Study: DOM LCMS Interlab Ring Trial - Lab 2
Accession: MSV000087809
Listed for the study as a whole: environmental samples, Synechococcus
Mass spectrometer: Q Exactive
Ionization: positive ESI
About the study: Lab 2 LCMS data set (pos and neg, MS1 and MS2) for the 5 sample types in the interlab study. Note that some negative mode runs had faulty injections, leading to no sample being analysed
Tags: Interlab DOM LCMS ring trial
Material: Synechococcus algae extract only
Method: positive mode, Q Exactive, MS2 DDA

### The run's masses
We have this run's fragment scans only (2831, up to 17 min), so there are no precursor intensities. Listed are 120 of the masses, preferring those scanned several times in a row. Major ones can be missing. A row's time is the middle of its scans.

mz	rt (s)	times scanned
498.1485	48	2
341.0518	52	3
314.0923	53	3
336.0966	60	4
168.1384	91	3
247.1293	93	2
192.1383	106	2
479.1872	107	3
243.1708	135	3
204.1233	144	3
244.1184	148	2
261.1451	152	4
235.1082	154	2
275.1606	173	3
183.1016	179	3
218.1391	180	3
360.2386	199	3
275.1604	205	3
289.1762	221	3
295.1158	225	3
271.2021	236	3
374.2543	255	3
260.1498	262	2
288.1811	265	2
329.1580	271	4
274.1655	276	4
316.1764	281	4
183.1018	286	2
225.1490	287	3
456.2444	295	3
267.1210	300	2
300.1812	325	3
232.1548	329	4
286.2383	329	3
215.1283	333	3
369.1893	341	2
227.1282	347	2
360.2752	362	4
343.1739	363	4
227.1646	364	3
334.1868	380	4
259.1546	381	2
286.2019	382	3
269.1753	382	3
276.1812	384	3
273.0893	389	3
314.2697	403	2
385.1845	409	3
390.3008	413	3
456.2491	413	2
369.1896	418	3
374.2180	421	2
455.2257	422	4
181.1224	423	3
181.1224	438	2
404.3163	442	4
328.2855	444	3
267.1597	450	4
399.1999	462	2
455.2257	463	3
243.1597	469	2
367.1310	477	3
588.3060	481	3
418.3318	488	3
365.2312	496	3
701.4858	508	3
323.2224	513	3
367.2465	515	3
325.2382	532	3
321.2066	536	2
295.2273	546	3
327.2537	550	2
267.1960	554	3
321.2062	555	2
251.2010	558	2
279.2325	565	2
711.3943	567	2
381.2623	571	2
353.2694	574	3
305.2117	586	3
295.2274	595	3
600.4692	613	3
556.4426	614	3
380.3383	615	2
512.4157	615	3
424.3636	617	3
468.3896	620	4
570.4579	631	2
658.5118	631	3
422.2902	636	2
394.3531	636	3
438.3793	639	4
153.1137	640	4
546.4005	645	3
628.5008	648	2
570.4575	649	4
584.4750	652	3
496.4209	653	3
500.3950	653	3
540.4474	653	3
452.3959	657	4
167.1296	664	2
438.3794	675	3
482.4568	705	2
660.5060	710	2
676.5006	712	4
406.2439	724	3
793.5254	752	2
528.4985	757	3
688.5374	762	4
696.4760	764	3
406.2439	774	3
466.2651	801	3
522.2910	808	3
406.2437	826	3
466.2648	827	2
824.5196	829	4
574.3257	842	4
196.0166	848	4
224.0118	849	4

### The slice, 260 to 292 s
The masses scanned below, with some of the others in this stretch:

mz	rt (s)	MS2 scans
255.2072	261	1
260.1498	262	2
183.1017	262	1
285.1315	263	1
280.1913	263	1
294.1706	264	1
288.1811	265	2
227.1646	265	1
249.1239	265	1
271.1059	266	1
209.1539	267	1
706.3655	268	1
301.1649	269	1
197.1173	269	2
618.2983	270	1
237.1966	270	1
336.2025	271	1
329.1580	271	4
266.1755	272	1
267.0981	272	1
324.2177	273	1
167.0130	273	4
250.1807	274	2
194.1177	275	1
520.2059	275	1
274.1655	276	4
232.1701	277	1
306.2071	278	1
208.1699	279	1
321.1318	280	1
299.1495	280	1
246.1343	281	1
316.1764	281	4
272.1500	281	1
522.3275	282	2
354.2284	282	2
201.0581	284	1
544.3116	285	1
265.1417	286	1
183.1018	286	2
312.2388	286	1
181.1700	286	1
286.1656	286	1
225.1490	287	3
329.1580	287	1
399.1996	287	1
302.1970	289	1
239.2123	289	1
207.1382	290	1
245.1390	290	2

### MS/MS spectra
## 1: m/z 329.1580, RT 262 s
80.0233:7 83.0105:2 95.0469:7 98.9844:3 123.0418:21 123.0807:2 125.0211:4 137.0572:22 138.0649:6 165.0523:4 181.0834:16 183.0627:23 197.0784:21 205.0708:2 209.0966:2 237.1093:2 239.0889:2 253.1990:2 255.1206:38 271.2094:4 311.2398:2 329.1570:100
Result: Likely formula C14H26O7 ([M+Na]+, ion C14H26NaO7+).
Peak formulas, by exact mass:
  83.0105: C2H4NaO2+
  95.0469: C4H8NaO+
  123.0418: C5H8NaO2+
  125.0211: C4H6NaO3+
  137.0572: C6H10NaO2+ (C8H16O5 lost)
  165.0523: C7H10NaO3+ (C7H16O4 lost)
  181.0834: C8H14NaO3+ (C6H12O4 lost)
  183.0627: C7H12NaO4+ (C7H14O3 lost)
  197.0784: C8H14NaO4+ (C6H12O3 lost)
  205.0708: C8H13O6+ (C6H13NaO lost)
  237.1093: C11H18NaO4+ (C3H8O3 lost)
  239.0889: C10H16NaO5+ (C4H10O2 lost)
  255.1206: C11H20NaO5+ (C3H6O2 lost)
  329.1570: C14H26NaO7+ (precursor)

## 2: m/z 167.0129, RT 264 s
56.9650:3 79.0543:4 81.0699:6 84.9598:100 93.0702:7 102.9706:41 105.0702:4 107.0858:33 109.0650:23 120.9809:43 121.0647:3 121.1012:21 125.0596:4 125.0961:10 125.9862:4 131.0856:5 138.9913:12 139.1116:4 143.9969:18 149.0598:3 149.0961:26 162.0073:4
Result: Probably not a sample metabolite as such: calcium adduct ion, CaC5H7N2O2+.

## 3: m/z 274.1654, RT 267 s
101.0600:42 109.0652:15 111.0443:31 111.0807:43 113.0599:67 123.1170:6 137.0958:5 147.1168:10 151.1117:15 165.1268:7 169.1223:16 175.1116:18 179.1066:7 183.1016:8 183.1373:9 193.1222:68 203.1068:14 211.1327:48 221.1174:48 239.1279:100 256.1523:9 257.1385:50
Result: Composition C13H24NO5+; not identified further.
Peak formulas, by exact mass:
  101.0600: C5H9O2+ (C8H15NO3 lost)
  109.0652: C7H9O+ (C6H15NO4 lost)
  111.0443: C6H7O2+ (C7H17NO3 lost)
  111.0807: C7H11O+ (C6H13NO4 lost)
  113.0599: C6H9O2+ (C7H15NO3 lost)
  123.1170: C9H15+ (C4H9NO5 lost)
  147.1168: C11H15+
  151.1117: C10H15O+ (C3H9NO4 lost)
  165.1268: C11H17O+ (C2H7NO4 lost)
  169.1223: C10H17O2+ (C3H7NO3 lost)
  175.1116: C12H15O+
  179.1066: C11H15O2+
  183.1016: C10H15O3+ (C3H9NO2 lost)
  183.1373: C11H19O2+ (C2H5NO3 lost)
  193.1222: C12H17O2+
  203.1068: C13H15O2+
  211.1327: C12H19O3+ (CH5NO2 lost)
  221.1174: C13H17O3+ (2 H2O + NH3 lost)
  239.1279: C13H19O4+ (H2O + NH3 lost)
  257.1385: C13H21O5+ (NH3 lost)

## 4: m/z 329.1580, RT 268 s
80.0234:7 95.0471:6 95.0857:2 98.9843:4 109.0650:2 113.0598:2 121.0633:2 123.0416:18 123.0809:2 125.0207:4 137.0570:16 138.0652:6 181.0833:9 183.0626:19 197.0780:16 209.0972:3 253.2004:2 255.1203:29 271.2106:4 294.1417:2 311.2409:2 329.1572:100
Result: Likely formula C14H26O7 ([M+Na]+, ion C14H26NaO7+).
Peak formulas, by exact mass:
  95.0471: C4H8NaO+
  95.0857: C7H11+
  109.0650: C7H9O+
  113.0598: C6H9O2+
  121.0633: C6H10NaO+
  123.0416: C5H8NaO2+
  125.0207: C4H6NaO3+
  137.0570: C6H10NaO2+ (C8H16O5 lost)
  181.0833: C8H14NaO3+ (C6H12O4 lost)
  183.0626: C7H12NaO4+ (C7H14O3 lost)
  197.0780: C8H14NaO4+ (C6H12O3 lost)
  255.1203: C11H20NaO5+ (C3H6O2 lost)
  329.1572: C14H26NaO7+ (precursor)

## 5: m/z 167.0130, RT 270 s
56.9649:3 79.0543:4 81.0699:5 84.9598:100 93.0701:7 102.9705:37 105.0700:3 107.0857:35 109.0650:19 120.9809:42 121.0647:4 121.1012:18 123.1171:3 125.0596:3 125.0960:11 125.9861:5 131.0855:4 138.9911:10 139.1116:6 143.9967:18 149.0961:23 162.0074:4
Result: Reads as inorganic or metal-containing ion. This scan alone may not settle the call.

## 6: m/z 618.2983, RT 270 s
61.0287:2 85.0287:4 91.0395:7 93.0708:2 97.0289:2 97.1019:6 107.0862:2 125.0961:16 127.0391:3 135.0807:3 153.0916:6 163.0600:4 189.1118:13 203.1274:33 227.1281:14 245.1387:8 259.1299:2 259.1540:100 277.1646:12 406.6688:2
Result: Likely formula C25H44O16 ([M+NH4]+, ion C25H48NO16+).
Peak formulas, by exact mass:
  85.0287: C4H5O2+
  91.0395: C3H7O3+
  97.1019: C7H13+
  153.0916: C9H13O2+
  189.1118: C9H17O4+
  203.1274: C10H19O4+
  227.1281: C12H19O4+
  245.1387: C12H21O5+
  259.1540: C13H23O5+
  277.1646: C13H25O6+

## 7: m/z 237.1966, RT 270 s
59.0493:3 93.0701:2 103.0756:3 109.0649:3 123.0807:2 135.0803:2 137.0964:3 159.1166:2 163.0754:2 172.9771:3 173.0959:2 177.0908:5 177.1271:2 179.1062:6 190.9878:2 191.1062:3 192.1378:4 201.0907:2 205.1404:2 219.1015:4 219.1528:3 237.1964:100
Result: Neutral losses: C2H7N to 192.1378. Low-mass fragments fit 135.0803 C9H11O+, 109.0649 C7H9O+, 93.0701 C7H9+, 59.0493 C3H7O+.

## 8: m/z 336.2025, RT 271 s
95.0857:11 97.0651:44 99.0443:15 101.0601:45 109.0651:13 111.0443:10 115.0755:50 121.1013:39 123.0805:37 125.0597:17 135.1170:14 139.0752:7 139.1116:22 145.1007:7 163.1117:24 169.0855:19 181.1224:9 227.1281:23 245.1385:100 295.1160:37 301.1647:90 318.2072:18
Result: Likely formula C15H26O7 ([M+NH4]+, ion C15H30NO7+). This scan alone may not settle the call.
Peak formulas, by exact mass:
  95.0857: C7H11+
  97.0651: C6H9O+
  99.0443: C5H7O2+
  101.0601: C5H9O2+
  109.0651: C7H9O+
  111.0443: C6H7O2+
  115.0755: C6H11O2+
  125.0597: C7H9O2+
  135.1170: C10H15+
  139.0752: C8H11O2+
  139.1116: C9H15O+ (C6H15NO6 lost)
  145.1007: C11H13+
  163.1117: C11H15O+
  169.0855: C9H13O3+
  181.1224: C11H17O2+
  227.1281: C12H19O4+
  245.1385: C12H21O5+ (C3H9NO2 lost)
  301.1647: C15H25O6+ (H2O + NH3 lost)

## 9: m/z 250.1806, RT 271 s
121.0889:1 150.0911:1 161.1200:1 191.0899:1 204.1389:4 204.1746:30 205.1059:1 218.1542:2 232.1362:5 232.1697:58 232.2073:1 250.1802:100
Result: Likely formula C15H23NO2 ([M+H]+, ion C15H24NO2+).
Peak formulas, by exact mass:
  204.1389: C13H18NO+ (C2H6O lost)
  204.1746: C14H22N+ (CH2O2 lost)
  232.1697: C15H22NO+ (H2O lost)
  250.1802: C15H24NO2+ (precursor)
Chance of each structure for C15H23NO2 [M+H]+:
  0.08 10-pyridin-3-yldecanoic acid, O=C(O)CCCCCCCCCc1cccnc1
  0.04 10-pyridin-2-yldecanoic acid, O=C(O)CCCCCCCCCc1ccccn1
  0.88 not listed

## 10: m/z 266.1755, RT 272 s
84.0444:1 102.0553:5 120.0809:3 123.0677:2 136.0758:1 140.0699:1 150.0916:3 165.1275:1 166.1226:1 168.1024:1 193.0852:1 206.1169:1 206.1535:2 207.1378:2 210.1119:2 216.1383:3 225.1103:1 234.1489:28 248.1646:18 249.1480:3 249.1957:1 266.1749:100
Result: Composition C15H24NO3+; not identified further.
Peak formulas, by exact mass:
  102.0553: C4H8NO2+ (C11H16O lost)
  120.0809: C8H10N+ (C7H14O3 lost)
  150.0916: C9H12NO+ (C6H12O2 lost)
  165.1275: C11H17O+ (C4H7NO2 lost)
  193.0852: C11H13O3+ (C4H11N lost)
  206.1535: C13H20NO+ (C2H4O2 lost)
  207.1378: C13H19O2+ (C2H5NO lost)
  210.1119: C11H16NO3+ (C4H8 lost)
  216.1383: C14H18NO+
  234.1489: C14H20NO2+ (CH4O lost)
  248.1646: C15H22NO2+ (H2O lost)
  249.1480: C15H21O3+ (NH3 lost)
  266.1749: C15H24NO3+ (precursor)

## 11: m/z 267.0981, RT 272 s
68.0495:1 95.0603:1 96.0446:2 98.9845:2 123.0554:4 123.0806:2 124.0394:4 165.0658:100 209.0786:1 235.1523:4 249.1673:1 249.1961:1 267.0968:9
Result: Ion formula probably C12H15N2O5+.
Peak formulas, by exact mass:
  165.0658: C8H9N2O2+ (C4H6O3 lost)
  267.0968: C12H15N2O5+ (precursor)

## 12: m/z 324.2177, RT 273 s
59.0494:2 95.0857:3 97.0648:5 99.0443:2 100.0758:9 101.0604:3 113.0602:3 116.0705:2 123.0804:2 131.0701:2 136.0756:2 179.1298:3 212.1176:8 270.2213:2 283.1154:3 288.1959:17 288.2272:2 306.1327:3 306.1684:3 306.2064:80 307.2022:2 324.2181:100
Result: Likely formula C18H29NO4 ([M+H]+, ion C18H30NO4+).
Peak formulas, by exact mass:
  97.0648: C6H9O+
  100.0758: C5H10NO+
  288.1959: C18H26NO2+ (2 H2O lost)
  306.2064: C18H28NO3+ (H2O lost)
  324.2181: C18H30NO4+ (precursor)
Chance of each structure for C18H29NO4 [M+H]+:
  0.12 CCCCCC(O)C=CCN(C)CC(O)c1ccc(O)c(O)c1
  0.88 not listed

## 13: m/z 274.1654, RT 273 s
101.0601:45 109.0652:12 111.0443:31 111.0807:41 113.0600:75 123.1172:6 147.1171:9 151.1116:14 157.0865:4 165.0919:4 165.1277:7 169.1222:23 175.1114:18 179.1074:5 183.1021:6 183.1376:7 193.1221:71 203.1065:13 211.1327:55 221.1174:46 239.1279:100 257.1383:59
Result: Likely formula C13H20O5 ([M+NH4]+, ion C13H24NO5+).
Peak formulas, by exact mass:
  101.0601: C5H9O2+ (C8H15NO3 lost)
  109.0652: C7H9O+ (C6H15NO4 lost)
  111.0443: C6H7O2+ (C7H17NO3 lost)
  111.0807: C7H11O+ (C6H13NO4 lost)
  113.0600: C6H9O2+ (C7H15NO3 lost)
  123.1172: C9H15+ (C4H9NO5 lost)
  147.1171: C11H15+
  151.1116: C10H15O+ (C3H9NO4 lost)
  157.0865: C8H13O3+ (C5H11NO2 lost)
  165.0919: C10H13O2+
  165.1277: C11H17O+ (C2H7NO4 lost)
  169.1222: C10H17O2+ (C3H7NO3 lost)
  175.1114: C12H15O+
  179.1074: C11H15O2+
  183.1021: C10H15O3+ (C3H9NO2 lost)
  183.1376: C11H19O2+ (C2H5NO3 lost)
  193.1221: C12H17O2+
  203.1065: C13H15O2+
  211.1327: C12H19O3+ (CH5NO2 lost)
  221.1174: C13H17O3+ (2 H2O + NH3 lost)
  239.1279: C13H19O4+ (H2O + NH3 lost)
  257.1383: C13H21O5+ (NH3 lost)
Chance of each structure for C13H20O5 [M+NH4]+:
  0.36 CC1CC(C)(C2OC(=O)C(C)C(O)C2C)OC1=O
  0.08 CC(=O)C1(C)CC2(O)CC(C)(C(C)=O)OC2(C)O1
  0.56 not listed

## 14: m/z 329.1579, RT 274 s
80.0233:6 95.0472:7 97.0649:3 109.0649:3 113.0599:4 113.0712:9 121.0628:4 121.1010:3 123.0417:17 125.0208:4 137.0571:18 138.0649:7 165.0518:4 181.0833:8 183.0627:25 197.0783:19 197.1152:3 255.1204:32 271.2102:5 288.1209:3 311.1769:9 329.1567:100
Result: Likely formula C14H26O7 ([M+Na]+, ion C14H26NaO7+).
Peak formulas, by exact mass:
  95.0472: C4H8NaO+
  97.0649: C6H9O+
  109.0649: C7H9O+
  113.0599: C6H9O2+
  121.0628: C6H10NaO+
  123.0417: C5H8NaO2+
  125.0208: C4H6NaO3+
  137.0571: C6H10NaO2+ (C8H16O5 lost)
  165.0518: C7H10NaO3+ (C7H16O4 lost)
  181.0833: C8H14NaO3+ (C6H12O4 lost)
  183.0627: C7H12NaO4+ (C7H14O3 lost)
  197.0783: C8H14NaO4+ (C6H12O3 lost)
  197.1152: C9H18NaO3+ (C5H8O4 lost)
  255.1204: C11H20NaO5+ (C3H6O2 lost)
  329.1567: C14H26NaO7+ (precursor)

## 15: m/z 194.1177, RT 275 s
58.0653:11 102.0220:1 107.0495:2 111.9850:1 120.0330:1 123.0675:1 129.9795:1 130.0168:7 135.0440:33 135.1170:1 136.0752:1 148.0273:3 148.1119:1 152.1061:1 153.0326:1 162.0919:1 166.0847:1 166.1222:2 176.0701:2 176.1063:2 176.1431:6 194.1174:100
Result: [M]+ of C11H16NO2; a weak lead is (4-carboxyphenyl)methyl-trimethylazanium, C[N+](C)(C)Cc1ccc(C(=O)O)cc1 or something close to it.
Peak formulas, by exact mass:
  58.0653: C3H8N+ (C8H8O2 lost)
  107.0495: C7H7O+ (C4H9NO lost)
  135.0440: C8H7O2+ (C3H9N lost)
  166.1222: C10H16NO+ (CO lost)
  176.1063: C11H14NO+ (H2O lost)
  194.1174: C11H16NO2+ (precursor)
Chance of each structure for C11H16NO2 [M]+:
  0.33 (4-carboxyphenyl)methyl-trimethylazanium, C[N+](C)(C)Cc1ccc(C(=O)O)cc1
  0.06 (3-carboxyphenyl)methyl-trimethylazanium, C[N+](C)(C)Cc1cccc(C(=O)O)c1
  0.61 not listed

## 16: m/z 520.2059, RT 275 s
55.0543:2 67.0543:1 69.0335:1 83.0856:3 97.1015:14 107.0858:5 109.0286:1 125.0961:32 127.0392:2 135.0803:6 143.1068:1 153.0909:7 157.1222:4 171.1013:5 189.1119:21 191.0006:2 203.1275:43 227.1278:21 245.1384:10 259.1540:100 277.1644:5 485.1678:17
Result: Likely formula C19H34O13S ([M+NH4]+, ion C19H38NO13S+).
Peak formulas, by exact mass:
  97.1015: C7H13+
  107.0858: C8H11+
  135.0803: C9H11O+
  153.0909: C9H13O2+
  171.1013: C9H15O3+
  189.1119: C9H17O4+
  203.1275: C10H19O4+
  227.1278: C12H19O4+
  245.1384: C12H21O5+
  259.1540: C13H23O5+
  277.1644: C13H25O6+
  485.1678: C19H33O12S+ (H2O + NH3 lost)
Chance of each structure for C19H34O13S [M+NH4]+:
  0.15 COC(=O)CCCCCCCC(=O)OCC(O)COC1OC(CS(=O)(=O)O)C(O)C(O)C1O (in silico)
  0.03 COC(=O)CCCCCCCC(=O)OCC(CO)OC1OC(CS(=O)(=O)O)C(O)C(O)C1O (in silico)
  0.82 not listed

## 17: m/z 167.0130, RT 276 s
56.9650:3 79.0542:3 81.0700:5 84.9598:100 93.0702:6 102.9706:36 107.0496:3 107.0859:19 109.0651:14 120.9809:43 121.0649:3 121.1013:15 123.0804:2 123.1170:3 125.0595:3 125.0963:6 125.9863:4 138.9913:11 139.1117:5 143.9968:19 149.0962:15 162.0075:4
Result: Probably not a sample metabolite as such: calcium adduct ion, CaC5H7N2O2+.

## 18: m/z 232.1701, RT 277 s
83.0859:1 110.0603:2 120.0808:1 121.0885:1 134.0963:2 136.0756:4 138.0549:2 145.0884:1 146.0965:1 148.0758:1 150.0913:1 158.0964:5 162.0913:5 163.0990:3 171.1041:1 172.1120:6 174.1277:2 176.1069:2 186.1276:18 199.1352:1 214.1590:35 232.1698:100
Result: Composition C15H22NO+; not identified further.
Peak formulas, by exact mass:
  110.0603: C6H8NO+ (C9H14 lost)
  134.0963: C9H12N+ (C6H10O lost)
  136.0756: C8H10NO+ (C7H12 lost)
  158.0964: C11H12N+ (C4H10O lost)
  162.0913: C10H12NO+ (C5H10 lost)
  172.1120: C12H14N+ (C3H8O lost)
  174.1277: C12H16N+ (C3H6O lost)
  176.1069: C11H14NO+ (C4H8 lost)
  186.1276: C13H16N+ (C2H6O lost)
  214.1590: C15H20N+ (H2O lost)
  232.1698: C15H22NO+ (precursor)

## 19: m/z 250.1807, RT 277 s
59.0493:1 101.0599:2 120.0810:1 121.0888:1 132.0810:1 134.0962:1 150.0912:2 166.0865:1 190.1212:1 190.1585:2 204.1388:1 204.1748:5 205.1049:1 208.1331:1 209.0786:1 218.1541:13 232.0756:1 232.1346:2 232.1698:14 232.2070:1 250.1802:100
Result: Likely formula C15H23NO2 ([M+H]+, ion C15H24NO2+).
Peak formulas, by exact mass:
  59.0493: C3H7O+ (C12H17NO lost)
  101.0599: C5H9O2+ (C10H15N lost)
  120.0810: C8H10N+ (C7H14O2 lost)
  132.0810: C9H10N+ (C6H14O2 lost)
  134.0962: C9H12N+ (C6H12O2 lost)
  150.0912: C9H12NO+ (C6H12O lost)
  166.0865: C9H12NO2+ (C6H12 lost)
  190.1585: C13H20N+ (C2H4O2 lost)
  204.1388: C13H18NO+ (C2H6O lost)
  204.1748: C14H22N+ (CH2O2 lost)
  208.1331: C12H18NO2+ (C3H6 lost)
  218.1541: C14H20NO+ (CH4O lost)
  232.1698: C15H22NO+ (H2O lost)
  250.1802: C15H24NO2+ (precursor)
Chance of each structure for C15H23NO2 [M+H]+:
  0.07 10-pyridin-3-yldecanoic acid, O=C(O)CCCCCCCCCc1cccnc1
  0.04 10-pyridin-2-yldecanoic acid, O=C(O)CCCCCCCCCc1ccccn1
  0.89 not listed

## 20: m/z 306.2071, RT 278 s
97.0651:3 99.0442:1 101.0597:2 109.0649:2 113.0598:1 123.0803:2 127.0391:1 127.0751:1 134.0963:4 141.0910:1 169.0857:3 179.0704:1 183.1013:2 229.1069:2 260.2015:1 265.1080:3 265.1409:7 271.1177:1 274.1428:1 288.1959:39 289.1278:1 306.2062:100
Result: Likely formula C18H27NO3 ([M+H]+, ion C18H28NO3+).
Peak formulas, by exact mass:
  97.0651: C6H9O+
  101.0597: C5H9O2+
  109.0649: C7H9O+ (C11H19NO2 lost)
  134.0963: C9H12N+ (C9H16O3 lost)
  169.0857: C9H13O3+ (C9H15N lost)
  183.1013: C10H15O3+ (C8H13N lost)
  288.1959: C18H26NO2+ (H2O lost)
  306.2062: C18H28NO3+ (precursor)

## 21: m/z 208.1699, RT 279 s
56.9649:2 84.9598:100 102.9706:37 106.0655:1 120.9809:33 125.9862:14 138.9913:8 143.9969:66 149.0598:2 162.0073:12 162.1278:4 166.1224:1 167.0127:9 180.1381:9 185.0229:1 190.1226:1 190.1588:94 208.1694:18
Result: Ion formula probably C13H22NO+. The call may need more than this one scan. Much of the strong signal is not assigned to this ion.

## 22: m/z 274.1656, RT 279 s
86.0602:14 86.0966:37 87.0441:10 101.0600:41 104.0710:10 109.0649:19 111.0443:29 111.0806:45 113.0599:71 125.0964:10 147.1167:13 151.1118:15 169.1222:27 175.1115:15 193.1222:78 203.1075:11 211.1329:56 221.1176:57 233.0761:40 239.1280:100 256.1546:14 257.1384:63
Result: Composition C13H24NO5+; not identified further.
Peak formulas, by exact mass:
  87.0441: C4H7O2+ (C9H17NO3 lost)
  101.0600: C5H9O2+ (C8H15NO3 lost)
  109.0649: C7H9O+ (C6H15NO4 lost)
  111.0443: C6H7O2+ (C7H17NO3 lost)
  111.0806: C7H11O+ (C6H13NO4 lost)
  113.0599: C6H9O2+ (C7H15NO3 lost)
  147.1167: C11H15+
  151.1118: C10H15O+ (C3H9NO4 lost)
  169.1222: C10H17O2+ (C3H7NO3 lost)
  175.1115: C12H15O+
  193.1222: C12H17O2+
  203.1075: C13H15O2+
  211.1329: C12H19O3+ (CH5NO2 lost)
  221.1176: C13H17O3+ (2 H2O + NH3 lost)
  239.1280: C13H19O4+ (H2O + NH3 lost)
  256.1546: C13H22NO4+ (H2O lost)
  257.1384: C13H21O5+ (NH3 lost)

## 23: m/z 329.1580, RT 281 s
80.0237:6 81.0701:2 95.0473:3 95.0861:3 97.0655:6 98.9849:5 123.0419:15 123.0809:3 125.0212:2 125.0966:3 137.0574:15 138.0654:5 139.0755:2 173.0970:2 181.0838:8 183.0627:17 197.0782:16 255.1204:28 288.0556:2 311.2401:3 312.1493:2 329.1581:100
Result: Likely formula C14H26O7 ([M+Na]+, ion C14H26NaO7+).
Peak formulas, by exact mass:
  81.0701: C6H9+
  95.0473: C4H8NaO+
  95.0861: C7H11+
  97.0655: C6H9O+
  123.0419: C5H8NaO2+
  125.0212: C4H6NaO3+
  137.0574: C6H10NaO2+ (C8H16O5 lost)
  139.0755: C8H11O2+
  173.0970: C12H13O+
  181.0838: C8H14NaO3+ (C6H12O4 lost)
  183.0627: C7H12NaO4+ (C7H14O3 lost)
  197.0782: C8H14NaO4+ (C6H12O3 lost)
  255.1204: C11H20NaO5+ (C3H6O2 lost)
  329.1581: C14H26NaO7+ (precursor)

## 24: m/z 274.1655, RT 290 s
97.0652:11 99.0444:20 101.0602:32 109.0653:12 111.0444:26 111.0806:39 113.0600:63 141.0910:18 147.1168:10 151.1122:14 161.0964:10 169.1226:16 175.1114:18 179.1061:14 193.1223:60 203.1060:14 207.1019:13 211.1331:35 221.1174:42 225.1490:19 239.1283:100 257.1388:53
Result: Composition C13H24NO5+; not identified further.
Peak formulas, by exact mass:
  97.0652: C6H9O+ (C7H15NO4 lost)
  99.0444: C5H7O2+ (C8H17NO3 lost)
  101.0602: C5H9O2+ (C8H15NO3 lost)
  109.0653: C7H9O+ (C6H15NO4 lost)
  111.0444: C6H7O2+ (C7H17NO3 lost)
  111.0806: C7H11O+ (C6H13NO4 lost)
  113.0600: C6H9O2+ (C7H15NO3 lost)
  141.0910: C8H13O2+ (C5H11NO3 lost)
  147.1168: C11H15+
  151.1122: C10H15O+ (C3H9NO4 lost)
  161.0964: C11H13O+
  169.1226: C10H17O2+ (C3H7NO3 lost)
  175.1114: C12H15O+
  179.1061: C11H15O2+
  193.1223: C12H17O2+
  203.1060: C13H15O2+
  207.1019: C12H15O3+
  211.1331: C12H19O3+ (CH5NO2 lost)
  221.1174: C13H17O3+ (2 H2O + NH3 lost)
  239.1283: C13H19O4+ (H2O + NH3 lost)
  257.1388: C13H21O5+ (NH3 lost)

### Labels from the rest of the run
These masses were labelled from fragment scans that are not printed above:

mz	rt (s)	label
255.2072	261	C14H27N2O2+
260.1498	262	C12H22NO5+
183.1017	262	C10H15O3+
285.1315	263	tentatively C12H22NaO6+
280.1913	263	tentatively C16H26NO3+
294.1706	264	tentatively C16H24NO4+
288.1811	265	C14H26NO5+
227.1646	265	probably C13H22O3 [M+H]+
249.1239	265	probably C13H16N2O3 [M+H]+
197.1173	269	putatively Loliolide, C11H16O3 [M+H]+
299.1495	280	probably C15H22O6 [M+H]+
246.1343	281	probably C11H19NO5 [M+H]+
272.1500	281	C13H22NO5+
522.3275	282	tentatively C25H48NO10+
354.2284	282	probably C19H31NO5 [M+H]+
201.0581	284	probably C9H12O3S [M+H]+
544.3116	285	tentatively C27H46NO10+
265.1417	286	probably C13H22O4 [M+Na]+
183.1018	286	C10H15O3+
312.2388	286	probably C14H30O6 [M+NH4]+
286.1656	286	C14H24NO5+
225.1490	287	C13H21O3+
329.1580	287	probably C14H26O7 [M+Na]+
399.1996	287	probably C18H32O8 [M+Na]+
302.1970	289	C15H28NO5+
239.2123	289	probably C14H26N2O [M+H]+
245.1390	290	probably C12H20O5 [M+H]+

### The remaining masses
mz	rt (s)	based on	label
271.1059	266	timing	probably [M+Na]+ of the molecule that gives 249.1239 (C13H16N2O3)
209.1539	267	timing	probably [M+H-H2O]+ of the molecule that gives 227.1646 (C13H22O3)
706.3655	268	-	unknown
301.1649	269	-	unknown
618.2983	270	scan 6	probably C25H44O16 [M+NH4]+
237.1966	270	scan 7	unknown
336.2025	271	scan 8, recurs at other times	probably C15H26O7 [M+NH4]+ (perhaps background, or a peak's tail)
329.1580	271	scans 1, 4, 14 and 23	probably C14H26O7 [M+Na]+
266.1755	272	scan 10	C15H24NO3+
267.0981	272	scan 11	tentatively C12H15N2O5+
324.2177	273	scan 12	probably C18H29NO4 [M+H]+
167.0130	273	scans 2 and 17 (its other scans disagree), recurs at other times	probably a calcium adduct ion (perhaps background, or a peak's tail)
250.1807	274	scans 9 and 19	probably C15H23NO2 [M+H]+
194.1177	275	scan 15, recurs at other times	tentatively (4-carboxyphenyl)methyl-trimethylazanium or an isomer, C11H16NO2 [M]+, usually a lab contaminant (perhaps background, or a peak's tail)
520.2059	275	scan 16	probably C19H34O13S [M+NH4]+
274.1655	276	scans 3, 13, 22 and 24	probably C13H20O5 [M+NH4]+
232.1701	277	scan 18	C15H22NO+
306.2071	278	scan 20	probably C18H27NO3 [M+H]+
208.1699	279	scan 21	tentatively C13H22NO+ (the spectrum may be mixed)
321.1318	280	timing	probably [M+Na]+ of the molecule that gives 299.1495 (C15H22O6)
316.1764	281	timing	probably [M+NH4]+ of the molecule that gives 299.1495 (C15H22O6)
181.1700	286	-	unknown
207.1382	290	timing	probably [M+H-2H2O]+ of the molecule that gives 265.1417 (C13H22O4)

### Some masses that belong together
- At 265 s, 2 masses probably come from one molecule, C13H22O3: 227.1646 [M+H]+ and 209.1539 [M+H-H2O]+.
- At 265 s, 2 masses probably come from one molecule, C13H16N2O3: 249.1239 [M+H]+ and 271.1059 [M+Na]+.
- At 280 s, 3 masses probably come from one molecule, C15H22O6: 299.1495 [M+H]+, 321.1318 [M+Na]+ and 316.1764 [M+NH4]+.
- At 286 s, 2 masses probably come from one molecule, C13H22O4: 265.1417 [M+Na]+ and 207.1382 [M+H-2H2O]+.